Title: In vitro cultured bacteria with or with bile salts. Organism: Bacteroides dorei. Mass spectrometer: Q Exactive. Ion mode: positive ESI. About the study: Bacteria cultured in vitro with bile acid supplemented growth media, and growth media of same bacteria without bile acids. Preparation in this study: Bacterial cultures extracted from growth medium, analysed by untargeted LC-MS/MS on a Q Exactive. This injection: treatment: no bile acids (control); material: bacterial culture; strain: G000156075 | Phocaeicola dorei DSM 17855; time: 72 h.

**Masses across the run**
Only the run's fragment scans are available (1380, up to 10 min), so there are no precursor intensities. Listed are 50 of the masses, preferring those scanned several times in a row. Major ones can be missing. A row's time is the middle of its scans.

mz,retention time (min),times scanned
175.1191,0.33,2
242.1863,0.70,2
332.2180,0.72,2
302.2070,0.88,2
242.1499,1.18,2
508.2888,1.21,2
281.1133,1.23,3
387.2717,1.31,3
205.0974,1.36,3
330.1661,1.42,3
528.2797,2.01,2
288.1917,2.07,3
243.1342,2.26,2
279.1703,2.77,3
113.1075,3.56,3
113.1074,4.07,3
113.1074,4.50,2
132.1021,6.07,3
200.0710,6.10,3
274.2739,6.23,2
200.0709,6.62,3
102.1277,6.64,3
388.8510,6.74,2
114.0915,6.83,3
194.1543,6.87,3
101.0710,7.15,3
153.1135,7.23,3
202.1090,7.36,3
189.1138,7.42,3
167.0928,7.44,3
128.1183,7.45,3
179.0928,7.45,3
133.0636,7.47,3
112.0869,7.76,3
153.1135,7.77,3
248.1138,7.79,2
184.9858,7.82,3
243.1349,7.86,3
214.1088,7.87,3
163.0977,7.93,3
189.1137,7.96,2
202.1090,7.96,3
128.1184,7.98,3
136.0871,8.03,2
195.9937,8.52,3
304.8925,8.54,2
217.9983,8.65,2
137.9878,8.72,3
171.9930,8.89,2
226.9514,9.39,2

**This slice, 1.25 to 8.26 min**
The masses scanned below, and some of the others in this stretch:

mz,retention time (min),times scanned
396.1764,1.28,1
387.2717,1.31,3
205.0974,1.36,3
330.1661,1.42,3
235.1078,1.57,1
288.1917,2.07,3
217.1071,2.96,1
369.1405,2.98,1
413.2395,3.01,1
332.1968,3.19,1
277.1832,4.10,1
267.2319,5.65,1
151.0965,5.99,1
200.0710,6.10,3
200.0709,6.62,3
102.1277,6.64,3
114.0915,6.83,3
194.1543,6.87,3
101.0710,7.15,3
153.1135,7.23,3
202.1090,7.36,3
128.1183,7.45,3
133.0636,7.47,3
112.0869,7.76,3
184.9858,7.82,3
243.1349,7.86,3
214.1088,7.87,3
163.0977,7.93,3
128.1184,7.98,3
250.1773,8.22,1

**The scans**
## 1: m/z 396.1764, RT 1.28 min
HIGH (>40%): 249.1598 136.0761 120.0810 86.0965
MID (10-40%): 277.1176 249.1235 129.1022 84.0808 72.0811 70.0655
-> [M+H]+ of C18H25N3O7; a weak lead is Glu-Phe-Thr, CC(O)C(NC(=O)C(Cc1ccccc1)NC(=O)C(N)CCC(=O)O)C(=O)O or something close to it. Confidence 0.51.
Chance of each structure for C18H25N3O7 [M+H]+:
  6% Glu-Phe-Thr, CC(O)C(NC(=O)C(Cc1ccccc1)NC(=O)C(N)CCC(=O)O)C(=O)O
  6% Phe-Glu-Thr, CC(O)C(NC(=O)C(CCC(=O)O)NC(=O)C(N)Cc1ccccc1)C(=O)O
  88% not listed
Peak assignments:
  70.0655: C4H8N+
  72.0811: C4H10N+
  84.0808: C5H10N+
  86.0965: C5H12N+
  120.0810: C8H10N+
  129.1022: C6H13N2O+
  136.0761: C8H10NO+
  249.1235: C13H17N2O3+
  249.1598: C14H21N2O2+
  277.1176: C14H17N2O4+

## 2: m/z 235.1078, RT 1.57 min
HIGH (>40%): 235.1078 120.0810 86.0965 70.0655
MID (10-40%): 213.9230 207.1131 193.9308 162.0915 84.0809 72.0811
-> Likely formula C12H14N2O3 ([M+H]+, ion C12H15N2O3+). Confidence 0.79. Class: Carboxylic acids and derivatives.
Chance of each structure:
  37% CYCLO(-PHE-SER), O=C1NC(Cc2ccccc2)C(=O)NC1CO as [M+H]+
  13% Ser-phe, NC(CO)C(=O)NC(Cc1ccccc1)C(=O)O as [M+H-H2O]+
  50% not listed
Peak assignments:
  70.0655: C4H8N+
  72.0811: C4H10N+
  84.0809: C5H10N+
  120.0810: C8H10N+
  162.0915: C10H12NO+ (loss of C2H3NO2)
  207.1131: C11H15N2O2+ (loss of CO)
  235.1078: C12H15N2O3+ (precursor)

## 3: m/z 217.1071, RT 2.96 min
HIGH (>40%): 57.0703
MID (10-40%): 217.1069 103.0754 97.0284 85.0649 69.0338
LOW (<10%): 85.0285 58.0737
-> Best ion formula, uncertain: C10H17O5+. Confidence 0.59.
Peak assignments:
  57.0703: C4H9+
  69.0338: C4H5O+
  85.0285: C4H5O2+
  85.0649: C5H9O+
  97.0284: C5H5O2+
  103.0754: C5H11O2+
  217.1069: C10H17O5+ (precursor)

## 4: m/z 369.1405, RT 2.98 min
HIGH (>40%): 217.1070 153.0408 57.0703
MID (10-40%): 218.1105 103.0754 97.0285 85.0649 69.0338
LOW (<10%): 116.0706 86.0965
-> Formula candidates: C15H21N4O7+ 0.48. Low-mass fragments fit 116.0706 C5H10NO2+, 103.0754 C5H11O2+, 97.0285 C5H5O2+, 86.0965 C5H12N+, 85.0649 C5H9O+, 69.0338 C4H5O+, 57.0703 C4H9+.

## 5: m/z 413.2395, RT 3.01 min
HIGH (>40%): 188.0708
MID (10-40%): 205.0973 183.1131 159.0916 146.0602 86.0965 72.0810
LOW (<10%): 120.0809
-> Likely formula C19H32N4O6 ([M+H]+, ion C19H33N4O6+). A better scan would help confirm this. Confidence 0.73.
Peak assignments:
  72.0810: C4H10N+
  86.0965: C5H12N+
  120.0809: C8H10N+
  146.0602: C9H8NO+
  159.0916: C10H11N2+
  183.1131: C9H15N2O2+
  188.0708: C11H10NO2+
  205.0973: C11H13N2O2+

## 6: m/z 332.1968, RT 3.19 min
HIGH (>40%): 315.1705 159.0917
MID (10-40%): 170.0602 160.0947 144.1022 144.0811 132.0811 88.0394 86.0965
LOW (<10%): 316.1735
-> [M+H]+ of C18H25N3O3; a weak lead is COC(=O)C(CC(C)C)NC(=O)C(N)Cc1c[nH]c2ccccc12 or something close to it. Confidence 0.51. Class: Carboxylic acids and derivatives.
Chance of each structure for C18H25N3O3 [M+H]+:
  41% COC(=O)C(CC(C)C)NC(=O)C(N)Cc1c[nH]c2ccccc12
  11% COC(=O)C(Cc1c[nH]c2ccccc12)NC(=O)C(N)CC(C)C
  48% not listed
Peak assignments:
  86.0965: C5H12N+
  88.0394: C3H6NO2+
  132.0811: C9H10N+
  144.0811: C10H10N+
  144.1022: C7H14NO2+
  159.0917: C10H11N2+
  170.0602: C11H8NO+
  315.1705: C18H23N2O3+ (loss of NH3)

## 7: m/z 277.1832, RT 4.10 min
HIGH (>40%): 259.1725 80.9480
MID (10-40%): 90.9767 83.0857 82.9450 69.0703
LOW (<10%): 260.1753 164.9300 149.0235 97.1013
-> Losses from the precursor: H2O to 259.1725. Low-mass fragments fit 97.1013 C7H13+, 83.0857 C6H11+, 69.0703 C5H9+.

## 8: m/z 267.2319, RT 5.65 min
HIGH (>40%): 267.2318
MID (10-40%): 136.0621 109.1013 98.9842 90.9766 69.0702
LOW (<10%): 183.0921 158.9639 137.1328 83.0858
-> Low-mass fragments fit 137.1328 C10H17+, 109.1013 C8H13+, 83.0858 C6H11+, 69.0702 C5H9+.

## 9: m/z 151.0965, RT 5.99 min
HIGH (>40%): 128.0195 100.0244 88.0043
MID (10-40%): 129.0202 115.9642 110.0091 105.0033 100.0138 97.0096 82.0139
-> Likely formula C6H14O4 ([M+H]+, ion C6H15O4+). Some main peaks are unassigned, so the spectrum may be mixed.

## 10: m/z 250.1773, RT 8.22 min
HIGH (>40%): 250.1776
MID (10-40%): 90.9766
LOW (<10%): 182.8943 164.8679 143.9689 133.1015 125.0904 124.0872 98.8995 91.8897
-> Unknown.

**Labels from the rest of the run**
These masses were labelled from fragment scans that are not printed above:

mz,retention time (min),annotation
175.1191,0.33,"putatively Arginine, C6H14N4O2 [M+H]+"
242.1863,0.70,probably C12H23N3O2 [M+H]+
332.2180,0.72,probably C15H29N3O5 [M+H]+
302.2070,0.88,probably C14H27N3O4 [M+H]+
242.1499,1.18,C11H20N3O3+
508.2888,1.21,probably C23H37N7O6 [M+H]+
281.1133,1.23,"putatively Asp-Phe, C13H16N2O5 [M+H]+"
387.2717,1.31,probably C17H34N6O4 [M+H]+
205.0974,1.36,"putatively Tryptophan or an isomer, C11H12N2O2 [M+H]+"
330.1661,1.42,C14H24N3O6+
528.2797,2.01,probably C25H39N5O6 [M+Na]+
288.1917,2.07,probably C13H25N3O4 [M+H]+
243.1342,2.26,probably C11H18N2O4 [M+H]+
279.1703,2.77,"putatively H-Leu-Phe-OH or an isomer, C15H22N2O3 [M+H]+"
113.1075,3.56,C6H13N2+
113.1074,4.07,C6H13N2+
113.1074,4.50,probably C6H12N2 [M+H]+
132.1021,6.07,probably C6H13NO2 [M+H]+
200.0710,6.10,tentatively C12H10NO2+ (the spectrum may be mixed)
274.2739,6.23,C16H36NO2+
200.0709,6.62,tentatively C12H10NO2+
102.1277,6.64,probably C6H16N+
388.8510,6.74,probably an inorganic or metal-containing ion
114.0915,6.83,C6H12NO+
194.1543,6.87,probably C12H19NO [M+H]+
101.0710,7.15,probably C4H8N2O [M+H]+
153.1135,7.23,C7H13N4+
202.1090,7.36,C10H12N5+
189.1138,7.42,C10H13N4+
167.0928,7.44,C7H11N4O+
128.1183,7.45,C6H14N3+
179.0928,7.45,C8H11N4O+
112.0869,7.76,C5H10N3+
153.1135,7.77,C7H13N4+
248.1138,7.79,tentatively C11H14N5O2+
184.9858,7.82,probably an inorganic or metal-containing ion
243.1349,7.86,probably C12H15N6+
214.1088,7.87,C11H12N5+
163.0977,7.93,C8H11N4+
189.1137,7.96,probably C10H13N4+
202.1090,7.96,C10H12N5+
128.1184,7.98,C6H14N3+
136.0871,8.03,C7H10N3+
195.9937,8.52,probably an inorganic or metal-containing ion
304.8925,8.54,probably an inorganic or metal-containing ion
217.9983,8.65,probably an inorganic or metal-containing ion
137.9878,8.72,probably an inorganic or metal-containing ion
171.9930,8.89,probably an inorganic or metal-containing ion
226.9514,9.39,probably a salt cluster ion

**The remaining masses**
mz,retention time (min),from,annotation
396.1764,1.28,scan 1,"tentatively Glu-Phe-Thr or an isomer, C18H25N3O7 [M+H]+"
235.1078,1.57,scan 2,probably C12H14N2O3 [M+H]+
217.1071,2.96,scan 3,tentatively C10H17O5+
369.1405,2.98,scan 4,unknown
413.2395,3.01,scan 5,probably C19H32N4O6 [M+H]+
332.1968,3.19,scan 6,"tentatively COC(=O)C(CC(C)C)NC(=O)C(N)Cc1c[nH]c2ccccc12 or an isomer, C18H25N3O3 [M+H]+"
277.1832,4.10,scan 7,unknown
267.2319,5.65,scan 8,unknown
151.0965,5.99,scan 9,probably C6H14O4 [M+H]+ (the spectrum may be mixed)
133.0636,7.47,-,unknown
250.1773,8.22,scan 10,unknown